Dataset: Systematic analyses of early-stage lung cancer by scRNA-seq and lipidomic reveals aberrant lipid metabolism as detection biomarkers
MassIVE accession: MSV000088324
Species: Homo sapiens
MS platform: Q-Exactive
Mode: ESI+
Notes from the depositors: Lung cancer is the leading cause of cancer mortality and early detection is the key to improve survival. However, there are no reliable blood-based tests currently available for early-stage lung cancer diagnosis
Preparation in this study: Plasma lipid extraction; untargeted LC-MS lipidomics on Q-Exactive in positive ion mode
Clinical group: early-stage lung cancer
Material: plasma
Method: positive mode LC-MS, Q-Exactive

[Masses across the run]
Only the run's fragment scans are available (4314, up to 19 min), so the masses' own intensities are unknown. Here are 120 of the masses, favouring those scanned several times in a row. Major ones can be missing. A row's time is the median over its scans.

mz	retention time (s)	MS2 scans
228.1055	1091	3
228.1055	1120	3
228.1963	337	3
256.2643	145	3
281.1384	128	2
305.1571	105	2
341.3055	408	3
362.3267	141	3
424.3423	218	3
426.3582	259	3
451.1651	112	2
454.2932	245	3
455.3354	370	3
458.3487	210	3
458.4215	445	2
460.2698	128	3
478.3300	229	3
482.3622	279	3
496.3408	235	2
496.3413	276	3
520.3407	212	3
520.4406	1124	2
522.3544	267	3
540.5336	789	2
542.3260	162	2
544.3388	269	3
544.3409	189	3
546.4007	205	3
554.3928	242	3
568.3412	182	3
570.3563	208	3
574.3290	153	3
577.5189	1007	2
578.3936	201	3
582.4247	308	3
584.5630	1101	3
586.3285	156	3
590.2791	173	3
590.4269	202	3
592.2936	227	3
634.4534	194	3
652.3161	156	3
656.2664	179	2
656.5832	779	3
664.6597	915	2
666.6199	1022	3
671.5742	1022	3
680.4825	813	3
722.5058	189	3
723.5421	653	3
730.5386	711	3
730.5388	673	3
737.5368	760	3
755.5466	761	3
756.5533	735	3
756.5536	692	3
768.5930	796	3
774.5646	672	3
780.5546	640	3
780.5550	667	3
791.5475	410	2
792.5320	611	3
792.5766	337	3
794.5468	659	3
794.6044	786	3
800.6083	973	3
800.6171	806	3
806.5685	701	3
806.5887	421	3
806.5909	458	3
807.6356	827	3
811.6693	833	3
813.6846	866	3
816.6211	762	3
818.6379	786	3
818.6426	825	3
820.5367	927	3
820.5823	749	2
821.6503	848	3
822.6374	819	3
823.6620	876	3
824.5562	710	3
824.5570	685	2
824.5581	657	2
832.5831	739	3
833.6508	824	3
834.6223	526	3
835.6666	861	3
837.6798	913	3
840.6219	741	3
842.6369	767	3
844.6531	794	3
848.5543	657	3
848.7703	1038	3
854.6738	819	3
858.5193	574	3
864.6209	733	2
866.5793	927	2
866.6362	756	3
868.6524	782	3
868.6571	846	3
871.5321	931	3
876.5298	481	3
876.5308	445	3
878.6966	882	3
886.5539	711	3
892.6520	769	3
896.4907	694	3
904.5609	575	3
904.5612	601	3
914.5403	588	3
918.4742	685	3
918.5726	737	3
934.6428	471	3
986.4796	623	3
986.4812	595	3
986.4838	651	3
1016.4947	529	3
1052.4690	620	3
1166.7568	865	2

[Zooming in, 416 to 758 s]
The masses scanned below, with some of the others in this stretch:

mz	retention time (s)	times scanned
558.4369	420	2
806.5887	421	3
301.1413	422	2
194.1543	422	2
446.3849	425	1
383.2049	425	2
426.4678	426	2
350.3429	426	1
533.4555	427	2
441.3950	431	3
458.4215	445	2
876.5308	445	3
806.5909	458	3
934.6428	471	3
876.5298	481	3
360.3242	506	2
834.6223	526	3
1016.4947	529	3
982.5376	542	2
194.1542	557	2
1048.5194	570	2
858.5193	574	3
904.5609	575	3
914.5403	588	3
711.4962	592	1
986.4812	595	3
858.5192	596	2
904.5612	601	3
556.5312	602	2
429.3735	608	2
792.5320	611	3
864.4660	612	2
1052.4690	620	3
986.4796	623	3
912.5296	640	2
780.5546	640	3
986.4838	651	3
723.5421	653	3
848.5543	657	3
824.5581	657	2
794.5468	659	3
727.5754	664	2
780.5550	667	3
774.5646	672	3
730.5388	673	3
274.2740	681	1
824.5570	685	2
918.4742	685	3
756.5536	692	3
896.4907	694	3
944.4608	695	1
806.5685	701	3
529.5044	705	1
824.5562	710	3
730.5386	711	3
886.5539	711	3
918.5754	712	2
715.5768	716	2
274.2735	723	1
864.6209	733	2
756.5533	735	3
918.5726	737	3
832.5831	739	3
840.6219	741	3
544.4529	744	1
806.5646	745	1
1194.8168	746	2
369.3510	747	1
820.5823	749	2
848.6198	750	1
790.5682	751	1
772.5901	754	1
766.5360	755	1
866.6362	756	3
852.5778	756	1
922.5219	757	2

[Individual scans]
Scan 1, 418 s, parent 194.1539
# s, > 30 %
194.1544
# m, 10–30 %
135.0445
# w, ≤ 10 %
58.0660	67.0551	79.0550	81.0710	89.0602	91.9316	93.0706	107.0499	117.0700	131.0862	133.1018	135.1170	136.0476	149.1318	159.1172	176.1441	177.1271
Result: Ion C12H20NO+, likely [M+H]+ of C12H19NO; structure open.

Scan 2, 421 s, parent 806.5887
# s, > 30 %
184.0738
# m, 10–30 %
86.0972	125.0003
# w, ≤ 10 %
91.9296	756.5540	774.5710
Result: Tentatively the lipid PC 35:1;O2 (C43H84NO10P, [M+H]+). (p = 0.57).
Peaks:
184.0738 C5H15NO4P+
125.0003 C2H6O4P+
86.0972 C5H12N+

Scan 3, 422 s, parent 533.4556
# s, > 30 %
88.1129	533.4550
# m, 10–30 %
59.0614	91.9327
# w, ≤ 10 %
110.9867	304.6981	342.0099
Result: The ion is C32H62NaO4+. This ion alone may not settle the call. Much of the strong signal is not assigned to this ion.

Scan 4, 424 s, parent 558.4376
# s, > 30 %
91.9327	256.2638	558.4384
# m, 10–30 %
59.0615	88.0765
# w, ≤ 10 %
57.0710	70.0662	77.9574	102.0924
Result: By mass alone: 102.0924 C5H12NO+, 88.0765 C4H10NO+, 59.0615 C2H7N2+.

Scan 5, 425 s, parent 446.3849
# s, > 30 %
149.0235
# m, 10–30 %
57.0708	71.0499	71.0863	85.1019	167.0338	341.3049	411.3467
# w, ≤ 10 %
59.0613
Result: By mass alone: 85.1019 C6H13+, 71.0863 C5H11+, 71.0499 C4H7O+, 59.0613 C2H7N2+, 57.0708 C4H9+.

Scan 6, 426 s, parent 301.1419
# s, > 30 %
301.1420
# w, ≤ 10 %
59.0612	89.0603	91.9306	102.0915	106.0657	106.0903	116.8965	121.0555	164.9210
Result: By mass alone: 106.0657 C7H8N+, 89.0603 C4H9O2+, 59.0612 C2H7N2+. Commonly read as 89.0603 (polyethylene glycol unit), though other structures fit.

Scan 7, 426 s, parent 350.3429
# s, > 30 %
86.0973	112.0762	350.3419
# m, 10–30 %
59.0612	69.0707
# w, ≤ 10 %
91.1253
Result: Ion C23H44NO+, likely [M+H]+ of C23H43NO; structure open. (p = 0.94).
Peaks:
350.3419 precursor
112.0762 C6H10NO+
86.0973 C5H12N+
69.0707 C5H9+

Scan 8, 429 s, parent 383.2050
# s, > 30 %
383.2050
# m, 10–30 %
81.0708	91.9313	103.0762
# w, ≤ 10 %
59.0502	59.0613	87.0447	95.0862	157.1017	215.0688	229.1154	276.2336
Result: [M+Na]+ of C18H32O7, probably Tributyl citrate, CCCCOC(=O)CC(O)(CC(=O)OCCCC)C(=O)OCCCC. A better scan would help confirm this. (p = 0.72).
Peaks:
383.2050 precursor
157.1017 C12H13+
103.0762 C5H11O2+ (*C(=O)OCCCC)
95.0862 C7H11+
87.0447 C4H7O2+
81.0708 C6H9+
59.0502 C3H7O+
Structure candidates for C18H32O7 [M+Na]+, most likely first:
Tributyl citrate, CCCCOC(=O)CC(O)(CC(=O)OCCCC)C(=O)OCCCC (0.72)
something else (0.28)

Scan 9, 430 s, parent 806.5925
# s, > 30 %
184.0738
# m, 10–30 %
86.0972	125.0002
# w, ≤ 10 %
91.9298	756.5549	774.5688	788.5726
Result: Tentatively the lipid PC 35:1;O2 (C43H84NO10P, [M+H]+). (p = 0.57).
Peaks:
774.5688 C42H81NO9P+ (loss of CH4O)
756.5549 C42H79NO8P+
184.0738 C5H15NO4P+
125.0002 C2H6O4P+
86.0972 C5H12N+

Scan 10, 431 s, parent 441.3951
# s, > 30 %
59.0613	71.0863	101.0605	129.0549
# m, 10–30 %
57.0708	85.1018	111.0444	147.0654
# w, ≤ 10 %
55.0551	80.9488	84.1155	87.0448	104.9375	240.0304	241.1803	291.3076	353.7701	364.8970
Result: Ion C27H53O4+, likely [M+H]+ of C27H52O4; structure open. (p = 0.89).
Peaks:
291.3076 C21H39+
241.1803 C14H25O3+
147.0654 C6H11O4+
129.0549 C6H9O3+
111.0444 C6H7O2+
101.0605 C5H9O2+
87.0448 C4H7O2+
85.1018 C6H13+
71.0863 C5H11+
57.0708 C4H9+
55.0551 C4H7+
Structure candidates for C27H52O4 [M+H]+, most likely first:
CCCCCCCCCCCCCOC(=O)CCCCC(=O)OCCCCCCCC (in silico) (0.14)
something else (0.86)

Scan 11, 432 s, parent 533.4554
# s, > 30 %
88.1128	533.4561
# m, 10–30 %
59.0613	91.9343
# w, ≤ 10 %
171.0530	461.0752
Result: The ion is C32H62NaO4+. This ion alone may not settle the call. Much of the strong signal is not assigned to this ion.

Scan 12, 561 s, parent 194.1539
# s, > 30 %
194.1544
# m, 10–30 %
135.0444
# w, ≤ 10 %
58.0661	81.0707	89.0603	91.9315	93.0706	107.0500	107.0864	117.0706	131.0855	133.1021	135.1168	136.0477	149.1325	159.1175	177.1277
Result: Ion C12H20NO+, likely [M+H]+ of C12H19NO; structure open.

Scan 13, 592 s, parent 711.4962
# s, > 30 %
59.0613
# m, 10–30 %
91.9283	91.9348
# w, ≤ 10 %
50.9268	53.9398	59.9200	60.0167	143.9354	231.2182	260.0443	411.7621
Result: Tentative composition C40H72O8P+. This ion alone may not settle the call. Much of the strong signal is not assigned to this ion.

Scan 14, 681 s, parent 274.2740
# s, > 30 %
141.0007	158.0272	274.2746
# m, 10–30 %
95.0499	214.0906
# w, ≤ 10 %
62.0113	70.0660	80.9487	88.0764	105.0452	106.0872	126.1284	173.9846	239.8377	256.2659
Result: The ion is C16H36NO2+.

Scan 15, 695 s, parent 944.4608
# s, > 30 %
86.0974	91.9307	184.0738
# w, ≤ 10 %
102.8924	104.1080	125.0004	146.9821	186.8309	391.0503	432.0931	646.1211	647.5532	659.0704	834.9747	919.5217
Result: By mass alone: 104.1080 C5H14NO+, 86.0974 C5H12N+.

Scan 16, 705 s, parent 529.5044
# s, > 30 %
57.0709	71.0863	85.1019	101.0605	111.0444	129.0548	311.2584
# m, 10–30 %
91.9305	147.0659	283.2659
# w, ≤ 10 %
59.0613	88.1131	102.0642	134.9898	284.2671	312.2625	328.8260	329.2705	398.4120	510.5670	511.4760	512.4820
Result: By mass alone: 88.1131 C5H14N+, 85.1019 C6H13+, 71.0863 C5H11+, 59.0613 C2H7N2+, 57.0709 C4H9+.

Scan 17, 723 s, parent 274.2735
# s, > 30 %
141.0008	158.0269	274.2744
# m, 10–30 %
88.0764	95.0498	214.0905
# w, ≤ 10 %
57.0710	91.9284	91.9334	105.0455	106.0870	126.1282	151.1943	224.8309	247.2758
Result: The ion is C16H36NO2+.

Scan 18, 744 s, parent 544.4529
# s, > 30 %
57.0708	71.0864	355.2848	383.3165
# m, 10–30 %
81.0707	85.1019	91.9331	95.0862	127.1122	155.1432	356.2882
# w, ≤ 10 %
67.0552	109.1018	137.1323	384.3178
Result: Ion C31H62NO6+, likely [M+NH4]+ of C31H58O6; structure open. (p = 1.00).
Peaks:
383.3165 C23H43O4+
355.2848 C21H39O4+
155.1432 C10H19O+
127.1122 C8H15O+
109.1018 C8H13+
95.0862 C7H11+
85.1019 C6H13+
81.0707 C6H9+
71.0864 C5H11+
67.0552 C5H7+
57.0708 C4H9+

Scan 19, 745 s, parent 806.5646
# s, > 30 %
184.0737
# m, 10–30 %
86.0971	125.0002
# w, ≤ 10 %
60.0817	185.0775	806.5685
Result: Lipid PC 38:6 (C46H80NO8P, [M+H]+); chains and positions are not fixed. (p = 0.99).
Peaks:
806.5685 precursor
184.0737 C5H15NO4P+
125.0002 C2H6O4P+
86.0971 C5H12N+

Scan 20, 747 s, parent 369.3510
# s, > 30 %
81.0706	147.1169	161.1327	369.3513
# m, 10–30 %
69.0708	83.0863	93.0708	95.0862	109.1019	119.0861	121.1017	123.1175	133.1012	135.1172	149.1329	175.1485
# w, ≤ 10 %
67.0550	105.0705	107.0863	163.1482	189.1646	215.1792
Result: The ion is C27H45+. (p = 1.00).
Peaks:
369.3513 precursor
215.1792 C16H23+
189.1646 C14H21+
175.1485 C13H19+
163.1482 C12H19+
161.1327 C12H17+
149.1329 C11H17+
147.1169 C11H15+
135.1172 C10H15+
133.1012 C10H13+
123.1175 C9H15+
121.1017 C9H13+
119.0861 C9H11+
109.1019 C8H13+
107.0863 C8H11+
105.0705 C8H9+
95.0862 C7H11+
93.0708 C7H9+
83.0863 C6H11+
81.0706 C6H9+
69.0708 C5H9+
67.0550 C5H7+

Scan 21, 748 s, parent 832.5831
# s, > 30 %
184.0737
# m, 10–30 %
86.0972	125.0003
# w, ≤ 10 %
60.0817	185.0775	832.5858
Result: PC 40:7, C48H82NO8P, [M+H]+; phosphatidylcholine by its class-specific fragments.
Peaks:
832.5858 precursor
184.0737 C5H15NO4P+
125.0003 C2H6O4P+
86.0972 C5H12N+

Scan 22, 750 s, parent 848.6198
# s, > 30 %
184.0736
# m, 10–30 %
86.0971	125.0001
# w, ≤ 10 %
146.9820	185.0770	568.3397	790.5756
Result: Ion C49H87NO8P+, likely [M+H]+ of C49H86NO8P; structure open. (p = 0.98). Likely class: Glycerophospholipids.
Peaks:
790.5756 C46H81NO7P+ (loss of C3H6O)
568.3397 C30H51NO7P+
184.0736 C5H15NO4P+
125.0001 C2H6O4P+
86.0971 C5H12N+

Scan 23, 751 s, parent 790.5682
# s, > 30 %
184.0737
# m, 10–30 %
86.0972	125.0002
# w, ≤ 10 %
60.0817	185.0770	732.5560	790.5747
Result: Lipid PC O-38:7 (C46H80NO7P, [M+H]+); chains and positions are not fixed. (p = 0.94).
Peaks:
790.5747 precursor
184.0737 C5H15NO4P+
125.0002 C2H6O4P+
86.0972 C5H12N+

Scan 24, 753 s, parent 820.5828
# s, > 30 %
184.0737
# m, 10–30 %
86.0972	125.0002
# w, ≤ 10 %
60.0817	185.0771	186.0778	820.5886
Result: The ion is C47H83NO8P+. (p = 0.99).
Peaks:
820.5886 precursor
184.0737 C5H15NO4P+
125.0002 C2H6O4P+
86.0972 C5H12N+

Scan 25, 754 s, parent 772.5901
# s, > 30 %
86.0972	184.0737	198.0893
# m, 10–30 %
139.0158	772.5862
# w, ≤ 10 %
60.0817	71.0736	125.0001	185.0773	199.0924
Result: The ion is C43H83NO8P+. (p = 0.99). Likely class: Glycerophospholipids.
Peaks:
772.5862 precursor
198.0893 C6H17NO4P+
184.0737 C5H15NO4P+
139.0158 C3H8O4P+
125.0001 C2H6O4P+
86.0972 C5H12N+
60.0817 C3H10N+

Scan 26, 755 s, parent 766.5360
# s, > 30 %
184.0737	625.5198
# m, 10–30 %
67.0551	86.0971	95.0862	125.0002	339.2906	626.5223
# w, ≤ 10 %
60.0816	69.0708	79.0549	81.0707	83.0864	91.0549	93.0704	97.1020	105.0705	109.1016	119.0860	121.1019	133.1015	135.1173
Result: The ion is C43H77NO8P+. (p = 0.98). Likely class: Glycerophospholipids.
Peaks:
339.2906 C21H39O3+
184.0737 C5H15NO4P+
135.1173 C10H15+
133.1015 C10H13+
125.0002 C2H6O4P+
121.1019 C9H13+
119.0860 C9H11+
109.1016 C8H13+
105.0705 C8H9+
97.1020 C7H13+
95.0862 C7H11+
93.0704 C7H9+
91.0549 C7H7+
86.0971 C5H12N+
83.0864 C6H11+
81.0707 C6H9+
79.0549 C6H7+
69.0708 C5H9+
67.0551 C5H7+
60.0816 C3H10N+

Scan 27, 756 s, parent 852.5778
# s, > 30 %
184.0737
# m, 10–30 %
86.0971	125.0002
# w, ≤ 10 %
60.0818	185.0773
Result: The ion is C47H83NO10P+. (p = 0.99). Likely class: Glycerophospholipids.
Peaks:
184.0737 C5H15NO4P+
125.0002 C2H6O4P+
86.0971 C5H12N+

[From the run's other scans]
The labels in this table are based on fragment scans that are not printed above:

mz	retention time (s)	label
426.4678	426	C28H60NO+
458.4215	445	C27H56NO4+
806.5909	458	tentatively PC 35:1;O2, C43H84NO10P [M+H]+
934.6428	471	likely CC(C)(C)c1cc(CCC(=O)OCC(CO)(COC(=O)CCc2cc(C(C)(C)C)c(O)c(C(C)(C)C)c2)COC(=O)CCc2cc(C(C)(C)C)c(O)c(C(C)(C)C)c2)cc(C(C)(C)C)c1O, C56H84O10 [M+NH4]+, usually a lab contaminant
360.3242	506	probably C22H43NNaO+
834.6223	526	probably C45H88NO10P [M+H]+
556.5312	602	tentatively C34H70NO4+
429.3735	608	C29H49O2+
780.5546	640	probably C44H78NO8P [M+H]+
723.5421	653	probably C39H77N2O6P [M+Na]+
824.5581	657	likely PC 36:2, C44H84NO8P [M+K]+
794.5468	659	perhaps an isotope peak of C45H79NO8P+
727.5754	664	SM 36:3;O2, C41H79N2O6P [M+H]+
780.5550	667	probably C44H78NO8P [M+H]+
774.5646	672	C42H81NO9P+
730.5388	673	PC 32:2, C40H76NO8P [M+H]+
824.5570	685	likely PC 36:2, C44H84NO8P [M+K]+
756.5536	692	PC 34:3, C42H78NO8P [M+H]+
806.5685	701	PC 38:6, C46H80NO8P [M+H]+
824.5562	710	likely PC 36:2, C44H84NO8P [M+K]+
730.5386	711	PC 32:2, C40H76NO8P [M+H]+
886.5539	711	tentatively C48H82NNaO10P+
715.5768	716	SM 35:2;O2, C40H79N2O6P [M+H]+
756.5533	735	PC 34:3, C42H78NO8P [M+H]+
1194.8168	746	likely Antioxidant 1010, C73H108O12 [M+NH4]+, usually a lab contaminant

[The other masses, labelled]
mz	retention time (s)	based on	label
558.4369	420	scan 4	no label
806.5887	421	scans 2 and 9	tentatively PC 35:1;O2, C43H84NO10P [M+H]+
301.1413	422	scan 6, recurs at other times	no label (perhaps background, or a peak's tail)
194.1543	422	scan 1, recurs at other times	probably C12H19NO [M+H]+ (perhaps background, or a peak's tail)
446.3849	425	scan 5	no label
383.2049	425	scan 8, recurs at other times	likely Tributyl citrate, C18H32O7 [M+Na]+, usually a lab contaminant (perhaps background, or a peak's tail)
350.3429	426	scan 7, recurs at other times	probably C23H43NO [M+H]+ (perhaps background, or a peak's tail)
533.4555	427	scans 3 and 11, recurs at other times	probably C32H62NaO4+ (the spectrum may be mixed) (perhaps background, or a peak's tail)
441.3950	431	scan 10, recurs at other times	probably C27H52O4 [M+H]+ (perhaps background, or a peak's tail)
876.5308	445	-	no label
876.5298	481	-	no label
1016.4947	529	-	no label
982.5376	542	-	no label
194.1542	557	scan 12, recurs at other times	probably C12H19NO [M+H]+ (perhaps background, or a peak's tail)
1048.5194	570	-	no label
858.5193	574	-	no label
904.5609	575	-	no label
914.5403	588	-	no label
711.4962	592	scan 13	tentatively C40H72O8P+ (the spectrum may be mixed)
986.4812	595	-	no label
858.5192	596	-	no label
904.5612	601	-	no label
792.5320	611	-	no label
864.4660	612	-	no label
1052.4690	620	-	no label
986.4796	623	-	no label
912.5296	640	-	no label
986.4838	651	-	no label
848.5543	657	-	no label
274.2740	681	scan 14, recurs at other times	probably C16H36NO2+ (perhaps background, or a peak's tail)
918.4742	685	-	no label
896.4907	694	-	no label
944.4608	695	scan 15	no label
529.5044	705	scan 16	no label
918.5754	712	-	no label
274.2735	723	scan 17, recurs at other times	probably C16H36NO2+ (perhaps background, or a peak's tail)
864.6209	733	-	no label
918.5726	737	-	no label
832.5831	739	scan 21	PC 40:7, C48H82NO8P [M+H]+
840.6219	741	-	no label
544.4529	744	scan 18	probably C31H58O6 [M+NH4]+
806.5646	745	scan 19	PC 38:6, C46H80NO8P [M+H]+
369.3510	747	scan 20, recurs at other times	C27H45+ (perhaps background, or a peak's tail)
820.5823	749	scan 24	C47H83NO8P+
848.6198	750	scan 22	probably C49H86NO8P [M+H]+
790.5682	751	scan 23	PC O-38:7, C46H80NO7P [M+H]+
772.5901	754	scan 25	C43H83NO8P+
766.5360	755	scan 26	C43H77NO8P+
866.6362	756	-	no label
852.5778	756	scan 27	C47H83NO10P+
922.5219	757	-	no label